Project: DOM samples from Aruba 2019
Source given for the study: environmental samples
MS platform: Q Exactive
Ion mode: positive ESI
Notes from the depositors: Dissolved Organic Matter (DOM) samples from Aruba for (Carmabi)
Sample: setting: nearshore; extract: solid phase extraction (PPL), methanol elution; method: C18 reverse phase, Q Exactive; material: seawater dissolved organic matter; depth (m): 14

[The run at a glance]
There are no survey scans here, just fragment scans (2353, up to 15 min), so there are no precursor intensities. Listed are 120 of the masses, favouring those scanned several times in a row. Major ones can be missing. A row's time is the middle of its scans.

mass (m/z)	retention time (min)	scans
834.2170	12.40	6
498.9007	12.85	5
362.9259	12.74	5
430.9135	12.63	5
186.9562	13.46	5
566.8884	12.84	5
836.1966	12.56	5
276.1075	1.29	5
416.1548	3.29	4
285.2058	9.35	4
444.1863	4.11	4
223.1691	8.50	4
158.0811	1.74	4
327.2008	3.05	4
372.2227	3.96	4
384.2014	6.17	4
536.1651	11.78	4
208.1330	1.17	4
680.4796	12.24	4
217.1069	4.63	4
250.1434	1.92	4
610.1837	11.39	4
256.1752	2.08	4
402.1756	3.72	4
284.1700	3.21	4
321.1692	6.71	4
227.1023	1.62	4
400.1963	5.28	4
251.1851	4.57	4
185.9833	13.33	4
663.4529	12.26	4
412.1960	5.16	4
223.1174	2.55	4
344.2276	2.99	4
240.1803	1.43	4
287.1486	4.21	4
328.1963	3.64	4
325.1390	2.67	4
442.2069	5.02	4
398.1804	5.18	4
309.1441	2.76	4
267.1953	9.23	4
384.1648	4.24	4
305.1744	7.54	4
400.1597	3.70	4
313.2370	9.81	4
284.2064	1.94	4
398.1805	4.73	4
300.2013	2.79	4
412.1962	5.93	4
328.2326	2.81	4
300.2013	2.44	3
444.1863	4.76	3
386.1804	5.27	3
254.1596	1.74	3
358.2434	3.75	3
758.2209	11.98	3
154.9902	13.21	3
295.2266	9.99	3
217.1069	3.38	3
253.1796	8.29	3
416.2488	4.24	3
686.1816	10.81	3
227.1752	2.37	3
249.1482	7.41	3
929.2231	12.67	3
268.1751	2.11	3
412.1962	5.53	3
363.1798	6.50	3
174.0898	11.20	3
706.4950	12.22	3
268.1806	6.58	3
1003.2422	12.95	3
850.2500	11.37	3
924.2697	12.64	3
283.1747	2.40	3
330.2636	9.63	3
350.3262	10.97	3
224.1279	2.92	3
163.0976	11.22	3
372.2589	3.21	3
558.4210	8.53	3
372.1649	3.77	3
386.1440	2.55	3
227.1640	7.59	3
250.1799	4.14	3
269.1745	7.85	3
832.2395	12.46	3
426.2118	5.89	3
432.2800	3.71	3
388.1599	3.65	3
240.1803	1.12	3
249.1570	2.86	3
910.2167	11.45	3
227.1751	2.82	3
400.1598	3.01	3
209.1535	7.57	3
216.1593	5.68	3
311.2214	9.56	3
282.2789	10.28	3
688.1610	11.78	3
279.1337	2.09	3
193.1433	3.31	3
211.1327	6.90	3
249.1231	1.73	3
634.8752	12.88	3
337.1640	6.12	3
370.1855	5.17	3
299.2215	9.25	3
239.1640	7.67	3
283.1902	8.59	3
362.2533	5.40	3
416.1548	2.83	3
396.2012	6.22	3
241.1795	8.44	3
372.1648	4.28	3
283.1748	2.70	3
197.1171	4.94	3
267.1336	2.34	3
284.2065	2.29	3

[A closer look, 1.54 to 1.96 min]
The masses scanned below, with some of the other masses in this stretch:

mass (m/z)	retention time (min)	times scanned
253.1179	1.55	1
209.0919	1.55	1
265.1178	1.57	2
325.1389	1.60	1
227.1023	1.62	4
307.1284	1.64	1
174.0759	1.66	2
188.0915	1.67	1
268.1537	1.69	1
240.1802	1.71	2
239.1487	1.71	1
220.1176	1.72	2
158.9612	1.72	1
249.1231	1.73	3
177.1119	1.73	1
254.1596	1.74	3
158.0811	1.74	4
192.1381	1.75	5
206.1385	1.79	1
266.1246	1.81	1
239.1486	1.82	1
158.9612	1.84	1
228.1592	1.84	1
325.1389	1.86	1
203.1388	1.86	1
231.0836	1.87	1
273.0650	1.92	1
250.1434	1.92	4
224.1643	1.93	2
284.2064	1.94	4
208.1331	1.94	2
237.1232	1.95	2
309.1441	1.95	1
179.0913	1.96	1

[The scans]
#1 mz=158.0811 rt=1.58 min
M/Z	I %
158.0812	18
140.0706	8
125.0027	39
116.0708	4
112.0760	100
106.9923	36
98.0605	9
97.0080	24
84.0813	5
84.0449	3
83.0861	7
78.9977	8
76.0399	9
Likely formula C7H11NO3 ([M+H]+, ion C7H12NO3+). Estimated probability 0.81.
Assigned peaks: 76.0399 C2H6NO2+ loss of C5H6O | 83.0861 C6H11+ loss of CHNO3 | 84.0813 C5H10N+ loss of C2H2O3 | 98.0605 C5H8NO+ loss of C2H4O2 | 112.0760 C6H10NO+ loss of CH2O2 | 116.0708 C5H10NO2+ loss of C2H2O | 140.0706 C7H10NO2+ loss of H2O | 158.0812 C7H12NO3+ (precursor)

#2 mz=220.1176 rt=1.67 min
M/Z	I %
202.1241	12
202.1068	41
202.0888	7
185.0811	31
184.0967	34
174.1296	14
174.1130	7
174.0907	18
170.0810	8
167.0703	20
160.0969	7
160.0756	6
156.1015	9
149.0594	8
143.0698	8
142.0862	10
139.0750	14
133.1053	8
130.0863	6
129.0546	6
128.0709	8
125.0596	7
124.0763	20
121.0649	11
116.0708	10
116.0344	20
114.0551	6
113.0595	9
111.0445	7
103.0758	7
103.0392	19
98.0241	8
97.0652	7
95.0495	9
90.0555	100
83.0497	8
[M+H]+ of C9H17NO5, probably pantothenic acid, CC(C)(CO)C(O)C(=O)NCCC(=O)O. Estimated probability 0.77.
Assigned peaks: 83.0497 C5H7O+ | 90.0555 C3H8NO2+ | 95.0495 C6H7O+ | 97.0652 C6H9O+ | 98.0241 C4H4NO2+ | 103.0392 C4H7O3+ | 103.0758 C5H11O2+ from *C(O)C(C)(C)CO | 111.0445 C6H7O2+ | 113.0595 C6H9O2+ | 114.0551 C5H8NO2+ | 116.0344 C4H6NO3+ from *C(=O)NCCC(=O)O | 116.0708 C5H10NO2+ | 121.0649 C8H9O+ | 124.0763 C7H10NO+ | 125.0596 C7H9O2+ | 128.0709 C6H10NO2+ loss of C3H8O3 | 129.0546 C6H9O3+ loss of C3H9NO2 | 130.0863 C6H12NO2+ loss of C3H6O3 | 139.0750 C8H11O2+ | 142.0862 C7H12NO2+ loss of C2H6O3 | 143.0698 C7H11O3+ loss of C2H7NO2 | 149.0594 C9H9O2+ | 156.1015 C8H14NO2+ loss of CH2O2 + H2O | 160.0969 C7H14NO3+ from *CNC(=O)C(O)C(C)(C)CO | 167.0703 C9H11O3+ loss of 2 H2O + NH3 | 170.0810 C8H12NO3+ | 174.1130 C8H16NO3+ loss of CH2O2 | 184.0967 C9H14NO3+ loss of 2 H2O | 185.0811 C9H13O4+ loss of H2O + NH3 | 202.1068 C9H16NO4+ loss of H2O
Structure candidates for C9H17NO5 [M+H]+, most likely first: pantothenic acid, CC(C)(CO)C(O)C(=O)NCCC(=O)O 0.77 | 2-[(2,4-dihydroxy-3,3-dimethylbutanoyl)amino]propanoic acid, CC(NC(=O)C(O)C(C)(C)CO)C(=O)O 0.03 | something else 0.20

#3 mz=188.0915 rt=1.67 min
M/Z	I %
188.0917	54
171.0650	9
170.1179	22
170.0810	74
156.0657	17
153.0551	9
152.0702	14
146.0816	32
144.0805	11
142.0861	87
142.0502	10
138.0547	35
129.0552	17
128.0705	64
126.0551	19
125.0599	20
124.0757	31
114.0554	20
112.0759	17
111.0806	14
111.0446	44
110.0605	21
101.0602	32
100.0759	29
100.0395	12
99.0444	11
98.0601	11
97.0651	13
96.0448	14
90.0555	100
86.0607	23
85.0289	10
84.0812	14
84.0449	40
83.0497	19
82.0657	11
Likely formula C8H13NO4 ([M+H]+, ion C8H14NO4+). Estimated probability 0.86.
Assigned peaks: 82.0657 C5H8N+ | 83.0497 C5H7O+ | 84.0449 C4H6NO+ | 84.0812 C5H10N+ | 85.0289 C4H5O2+ | 86.0607 C4H8NO+ | 90.0555 C3H8NO2+ loss of C5H6O2 | 96.0448 C5H6NO+ loss of C3H8O3 | 97.0651 C6H9O+ loss of C2H5NO3 | 98.0601 C5H8NO+ loss of C3H6O3 | 99.0444 C5H7O2+ loss of C3H7NO2 | 100.0395 C4H6NO2+ loss of C4H8O2 | 100.0759 C5H10NO+ loss of C3H4O3 | 101.0602 C5H9O2+ loss of C3H5NO2 | 110.0605 C6H8NO+ loss of C2H6O3 | 111.0446 C6H7O2+ loss of C2H7NO2 | 111.0806 C7H11O+ loss of CH3NO3 | 112.0759 C6H10NO+ loss of C2H4O3 | 114.0554 C5H8NO2+ loss of C3H6O2 | 124.0757 C7H10NO+ loss of CH2O2 + H2O | 125.0599 C7H9O2+ loss of CH5NO2 | 126.0551 C6H8NO2+ loss of C2H6O2 | 128.0705 C6H10NO2+ loss of C2H4O2 | 129.0552 C6H9O3+ loss of C2H5NO | 138.0547 C7H8NO2+ | 142.0502 C6H8NO3+ loss of C2H6O | 142.0861 C7H12NO2+ loss of CH2O2 | 146.0816 C6H12NO3+ loss of C2H2O | 152.0702 C8H10NO2+ loss of 2 H2O | 153.0551 C8H9O3+ loss of H2O + NH3 | 156.0657 C7H10NO3+ loss of CH4O | 170.0810 C8H12NO3+ loss of H2O | 171.0650 C8H11O4+ loss of NH3 | 188.0917 C8H14NO4+ (precursor)
Structure candidates for C8H13NO4 [M+H]+, most likely first: CC(C)C(=O)C(=O)NC(C)C(=O)O (in silico) 0.13 | 2-(2-oxopentanoylamino)propanoic acid, CCCC(=O)C(=O)NC(C)C(=O)O 0.06 | 2-(4-oxopentanoylamino)propanoic acid, CC(=O)CCC(=O)NC(C)C(=O)O 0.06 | 2-amino-6,7-dioxooctanoic acid, CC(=O)C(=O)CCCC(N)C(=O)O 0.04 | something else 0.71

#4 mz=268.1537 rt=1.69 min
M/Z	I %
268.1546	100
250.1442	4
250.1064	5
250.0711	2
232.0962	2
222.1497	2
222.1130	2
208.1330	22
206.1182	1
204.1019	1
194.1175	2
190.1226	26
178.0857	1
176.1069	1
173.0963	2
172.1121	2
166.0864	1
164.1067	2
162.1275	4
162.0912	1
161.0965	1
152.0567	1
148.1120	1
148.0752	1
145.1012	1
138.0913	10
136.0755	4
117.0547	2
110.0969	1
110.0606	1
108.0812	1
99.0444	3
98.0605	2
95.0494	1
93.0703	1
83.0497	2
Likely formula C14H21NO4 ([M+H]+, ion C14H22NO4+). Estimated probability 0.77.
Assigned peaks: 83.0497 C5H7O+ | 93.0703 C7H9+ | 98.0605 C5H8NO+ | 99.0444 C5H7O2+ | 110.0606 C6H8NO+ | 117.0547 C5H9O3+ | 136.0755 C8H10NO+ | 138.0913 C8H12NO+ | 145.1012 C11H13+ | 148.1120 C10H14N+ | 161.0965 C11H13O+ | 162.0912 C10H12NO+ | 162.1275 C11H16N+ | 164.1067 C10H14NO+ | 166.0864 C9H12NO2+ | 172.1121 C12H14N+ | 173.0963 C12H13O+ | 176.1069 C11H14NO+ loss of C3H8O3 | 190.1226 C12H16NO+ loss of C2H6O3 | 194.1175 C11H16NO2+ loss of C3H6O2 | 204.1019 C12H14NO2+ | 208.1330 C12H18NO2+ loss of C2H4O2 | 222.1130 C12H16NO3+ loss of C2H6O | 222.1497 C13H20NO2+ loss of CH2O2 | 250.1442 C14H20NO3+ loss of H2O | 268.1546 C14H22NO4+ (precursor)

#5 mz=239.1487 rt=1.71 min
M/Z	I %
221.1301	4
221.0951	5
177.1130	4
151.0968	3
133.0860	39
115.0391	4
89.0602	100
[M+H]+ of C10H22O6, probably pentaethylene glycol, OCCOCCOCCOCCOCCO. Estimated probability 0.83. Class: Organooxygen compounds.
Assigned peaks: 89.0602 C4H9O2+ from *CCOCCO | 133.0860 C6H13O3+ from *CCOCCOCCO
Structure candidates for C10H22O6 [M+H]+, most likely first: pentaethylene glycol, OCCOCCOCCOCCOCCO 0.83 | something else 0.17

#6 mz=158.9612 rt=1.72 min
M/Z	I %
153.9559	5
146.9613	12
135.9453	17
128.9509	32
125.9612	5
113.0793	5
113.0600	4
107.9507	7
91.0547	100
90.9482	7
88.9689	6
Likely iron adduct ion: FeC3H5NO3+. Estimated probability 0.96.

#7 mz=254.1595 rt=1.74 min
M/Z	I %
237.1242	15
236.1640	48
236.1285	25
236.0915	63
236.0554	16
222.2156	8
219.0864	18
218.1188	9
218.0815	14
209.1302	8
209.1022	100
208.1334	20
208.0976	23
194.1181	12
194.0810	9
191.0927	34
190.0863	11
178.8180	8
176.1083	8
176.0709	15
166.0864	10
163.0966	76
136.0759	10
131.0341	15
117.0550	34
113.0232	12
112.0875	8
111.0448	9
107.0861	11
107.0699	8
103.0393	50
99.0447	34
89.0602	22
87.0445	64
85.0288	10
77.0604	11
Likely formula C10H20O6 ([M+NH4]+, ion C10H24NO6+). Estimated probability 0.75.
Assigned peaks: 77.0604 C3H9O2+ | 85.0288 C4H5O2+ | 87.0445 C4H7O2+ | 89.0602 C4H9O2+ | 99.0447 C5H7O2+ | 103.0393 C4H7O3+ | 107.0699 C4H11O3+ | 107.0861 C8H11+ | 111.0448 C6H7O2+ | 113.0232 C5H5O3+ | 117.0550 C5H9O3+ | 131.0341 C5H7O4+ | 163.0966 C7H15O4+ loss of C3H9NO2 | 166.0864 C9H12NO2+ | 209.1022 C8H17O6+ loss of C2H7N

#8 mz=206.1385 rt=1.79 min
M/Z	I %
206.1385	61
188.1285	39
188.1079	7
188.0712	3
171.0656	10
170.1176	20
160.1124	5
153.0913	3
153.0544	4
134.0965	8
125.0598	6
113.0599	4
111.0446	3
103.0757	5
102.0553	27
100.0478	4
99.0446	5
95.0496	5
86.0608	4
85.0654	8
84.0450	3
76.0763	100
Tentative: Dexpanthenol (C9H19NO4, [M+H]+), CC(C)(CO)C(O)C(=O)NCCCO, or a close isomer. Class: Lipids and lipid-like molecules / Fatty Acyls.
Assigned peaks: 76.0763 C3H10NO+ | 84.0450 C4H6NO+ | 85.0654 C5H9O+ | 86.0608 C4H8NO+ | 95.0496 C6H7O+ | 102.0553 C4H8NO2+ | 103.0757 C5H11O2+ | 113.0599 C6H9O2+ | 170.1176 C9H16NO2+ loss of 2 H2O | 188.1285 C9H18NO3+ loss of H2O | 206.1385 C9H20NO4+ (precursor)

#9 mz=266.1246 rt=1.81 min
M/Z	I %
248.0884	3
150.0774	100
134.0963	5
Likely formula C11H15N5O3 ([M+H]+, ion C11H16N5O3+). Estimated probability 0.97. Class: Purine nucleosides.
Assigned peaks: 134.0963 C9H12N+ | 150.0774 C6H8N5+

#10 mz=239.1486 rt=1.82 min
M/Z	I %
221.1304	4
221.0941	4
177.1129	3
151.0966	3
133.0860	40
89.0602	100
[M+H]+ of C10H22O6, probably pentaethylene glycol, OCCOCCOCCOCCOCCO. Estimated probability 0.84. Class: Organooxygen compounds.
Assigned peaks: 89.0602 C4H9O2+ from *CCOCCO | 133.0860 C6H13O3+ from *CCOCCOCCO
Structure candidates for C10H22O6 [M+H]+, most likely first: pentaethylene glycol, OCCOCCOCCOCCOCCO 0.84 | something else 0.16

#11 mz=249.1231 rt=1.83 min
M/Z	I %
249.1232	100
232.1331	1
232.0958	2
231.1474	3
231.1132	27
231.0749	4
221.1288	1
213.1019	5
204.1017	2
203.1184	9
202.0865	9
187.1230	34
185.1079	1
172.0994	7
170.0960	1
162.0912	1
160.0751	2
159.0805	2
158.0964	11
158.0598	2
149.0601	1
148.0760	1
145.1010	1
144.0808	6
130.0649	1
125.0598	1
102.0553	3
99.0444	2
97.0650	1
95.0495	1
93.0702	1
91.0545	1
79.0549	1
Likely formula C13H16N2O3 ([M+H]+, ion C13H17N2O3+). Estimated probability 0.89.
Assigned peaks: 95.0495 C6H7O+ | 99.0444 C5H7O2+ | 102.0553 C4H8NO2+ | 130.0649 C9H8N+ | 144.0808 C10H10N+ | 158.0598 C10H8NO+ loss of C3H9NO2 | 158.0964 C11H12N+ loss of C2H5NO3 | 159.0805 C11H11O+ loss of C2H6N2O2 | 160.0751 C10H10NO+ loss of C3H7NO2 | 172.0994 C11H12N2+• | 187.1230 C12H15N2+ loss of CH2O3 | 202.0865 C12H12NO2+ loss of CH5NO | 203.1184 C12H15N2O+ loss of CH2O2 | 204.1017 C12H14NO2+ loss of CH3NO | 213.1019 C13H13N2O+ loss of 2 H2O | 231.1132 C13H15N2O2+ loss of H2O | 249.1232 C13H17N2O3+ (precursor)

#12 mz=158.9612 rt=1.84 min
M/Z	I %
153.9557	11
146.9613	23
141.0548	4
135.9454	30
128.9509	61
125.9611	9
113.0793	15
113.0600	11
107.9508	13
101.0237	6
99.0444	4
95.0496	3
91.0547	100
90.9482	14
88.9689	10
Likely iron adduct ion: FeC3H5NO3+. Estimated probability 0.96.

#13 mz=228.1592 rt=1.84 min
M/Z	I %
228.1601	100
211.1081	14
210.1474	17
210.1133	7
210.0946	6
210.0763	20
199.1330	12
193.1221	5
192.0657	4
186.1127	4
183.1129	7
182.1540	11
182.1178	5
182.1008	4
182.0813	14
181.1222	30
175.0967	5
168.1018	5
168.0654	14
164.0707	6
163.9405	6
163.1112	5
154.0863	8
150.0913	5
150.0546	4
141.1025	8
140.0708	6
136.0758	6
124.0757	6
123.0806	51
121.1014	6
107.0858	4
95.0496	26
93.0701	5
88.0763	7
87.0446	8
Likely formula C12H21NO3 ([M+H]+, ion C12H22NO3+). Estimated probability 0.79.
Assigned peaks: 87.0446 C4H7O2+ | 88.0763 C4H10NO+ | 93.0701 C7H9+ | 95.0496 C6H7O+ | 107.0858 C8H11+ | 121.1014 C9H13+ | 123.0806 C8H11O+ | 124.0757 C7H10NO+ | 140.0708 C7H10NO2+ loss of C5H12O | 150.0913 C9H12NO+ | 154.0863 C8H12NO2+ loss of C4H10O | 163.1112 C11H15O+ | 168.1018 C9H14NO2+ loss of C3H8O | 181.1222 C11H17O2+ loss of CH5NO | 182.1178 C10H16NO2+ loss of C2H6O | 182.1540 C11H20NO+ loss of CH2O2 | 186.1127 C9H16NO3+ loss of C3H6 | 193.1221 C12H17O2+ loss of H2O + NH3 | 199.1330 C11H19O3+ loss of CH3N | 228.1601 C12H22NO3+ (precursor)

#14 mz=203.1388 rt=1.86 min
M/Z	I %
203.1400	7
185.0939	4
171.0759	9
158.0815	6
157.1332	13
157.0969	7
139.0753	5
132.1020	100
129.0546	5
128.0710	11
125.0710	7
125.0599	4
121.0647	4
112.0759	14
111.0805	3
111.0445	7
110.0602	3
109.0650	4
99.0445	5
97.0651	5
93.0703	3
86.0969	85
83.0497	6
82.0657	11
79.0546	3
Likely formula C9H18N2O3 ([M+H]+, ion C9H19N2O3+). Estimated probability 0.94. Class: Carboxylic acids and derivatives.
Assigned peaks: 82.0657 C5H8N+ | 83.0497 C5H7O+ | 86.0969 C5H12N+ | 97.0651 C6H9O+ | 99.0445 C5H7O2+ | 111.0445 C6H7O2+ | 112.0759 C6H10NO+ loss of C3H9NO2 | 121.0647 C8H9O+ | 125.0710 C6H9N2O+ | 128.0710 C6H10NO2+ loss of C3H9NO | 129.0546 C6H9O3+ loss of C3H10N2 | 132.1020 C6H14NO2+ loss of C3H5NO | 139.0753 C8H11O2+ | 157.0969 C7H13N2O2+ loss of C2H6O | 157.1332 C8H17N2O+ loss of CH2O2 | 158.0815 C7H12NO3+ loss of C2H7N | 203.1400 C9H19N2O3+ (precursor)
Structure candidates for C9H18N2O3 [M+H]+, most likely first: Ala-Ile, CCC(C)C(NC(=O)C(C)N)C(=O)O 0.20 | Ala-Leu, CC(C)CC(NC(=O)C(C)N)C(=O)O 0.10 | something else 0.70

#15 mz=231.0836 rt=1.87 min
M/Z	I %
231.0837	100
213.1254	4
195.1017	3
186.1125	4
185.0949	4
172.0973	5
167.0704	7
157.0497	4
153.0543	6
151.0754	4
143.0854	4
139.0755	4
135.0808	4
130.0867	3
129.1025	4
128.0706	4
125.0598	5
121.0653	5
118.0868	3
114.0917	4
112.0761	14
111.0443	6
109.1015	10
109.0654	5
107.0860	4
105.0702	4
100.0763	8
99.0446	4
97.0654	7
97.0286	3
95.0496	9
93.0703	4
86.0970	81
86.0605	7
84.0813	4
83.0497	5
Small ions: 157.0497 C7H9O4+, 121.0653 C8H9O+, 95.0496 C6H7O+, 93.0703 C7H9+.

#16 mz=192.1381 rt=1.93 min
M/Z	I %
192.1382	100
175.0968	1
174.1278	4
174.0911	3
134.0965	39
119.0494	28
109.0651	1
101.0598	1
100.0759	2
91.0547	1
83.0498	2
Likely formula C12H17NO ([M+H]+, ion C12H18NO+). Estimated probability 0.97. Class: Benzene and substituted derivatives.
Assigned peaks: 83.0498 C5H7O+ | 100.0759 C5H10NO+ loss of C7H8 | 119.0494 C8H7O+ loss of C4H11N | 134.0965 C9H12N+ loss of C3H6O | 174.1278 C12H16N+ loss of H2O | 192.1382 C12H18NO+ (precursor)
Structure candidates for C12H17NO [M+H]+, most likely first: DEET, CCN(CC)C(=O)c1cccc(C)c1 0.13 | something else 0.87

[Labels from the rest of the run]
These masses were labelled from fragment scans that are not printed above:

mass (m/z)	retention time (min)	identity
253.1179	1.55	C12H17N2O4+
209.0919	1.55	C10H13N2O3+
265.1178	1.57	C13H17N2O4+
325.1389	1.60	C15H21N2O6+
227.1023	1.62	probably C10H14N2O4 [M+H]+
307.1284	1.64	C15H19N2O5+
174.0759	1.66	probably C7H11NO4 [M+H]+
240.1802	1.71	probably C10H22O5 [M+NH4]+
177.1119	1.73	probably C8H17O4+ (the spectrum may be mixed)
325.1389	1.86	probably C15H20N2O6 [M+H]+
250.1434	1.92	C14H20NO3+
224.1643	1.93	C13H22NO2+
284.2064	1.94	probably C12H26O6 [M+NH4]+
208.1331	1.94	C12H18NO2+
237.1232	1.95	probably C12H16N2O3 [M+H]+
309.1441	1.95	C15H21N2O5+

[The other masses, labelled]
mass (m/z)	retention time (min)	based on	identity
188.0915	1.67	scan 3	probably C8H13NO4 [M+H]+
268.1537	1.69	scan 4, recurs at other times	probably C14H21NO4 [M+H]+ (perhaps background, or a peak's tail)
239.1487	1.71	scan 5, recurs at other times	likely pentaethylene glycol, C10H22O6 [M+H]+, usually a lab contaminant (perhaps background, or a peak's tail)
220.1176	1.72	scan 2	likely pantothenic acid, C9H17NO5 [M+H]+
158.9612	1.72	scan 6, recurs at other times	probably an iron adduct ion (perhaps background, or a peak's tail)
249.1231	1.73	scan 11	probably C13H16N2O3 [M+H]+
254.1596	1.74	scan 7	probably C10H20O6 [M+NH4]+
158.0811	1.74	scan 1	probably C7H11NO3 [M+H]+
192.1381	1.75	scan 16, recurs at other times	probably C12H17NO [M+H]+ (perhaps background, or a peak's tail)
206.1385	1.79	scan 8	tentatively Dexpanthenol or an isomer, C9H19NO4 [M+H]+
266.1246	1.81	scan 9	probably C11H15N5O3 [M+H]+
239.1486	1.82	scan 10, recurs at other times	likely pentaethylene glycol, C10H22O6 [M+H]+, usually a lab contaminant (perhaps background, or a peak's tail)
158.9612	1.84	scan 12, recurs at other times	probably an iron adduct ion (perhaps background, or a peak's tail)
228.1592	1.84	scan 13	probably C12H21NO3 [M+H]+
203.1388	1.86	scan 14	probably C9H18N2O3 [M+H]+
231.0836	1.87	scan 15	unknown
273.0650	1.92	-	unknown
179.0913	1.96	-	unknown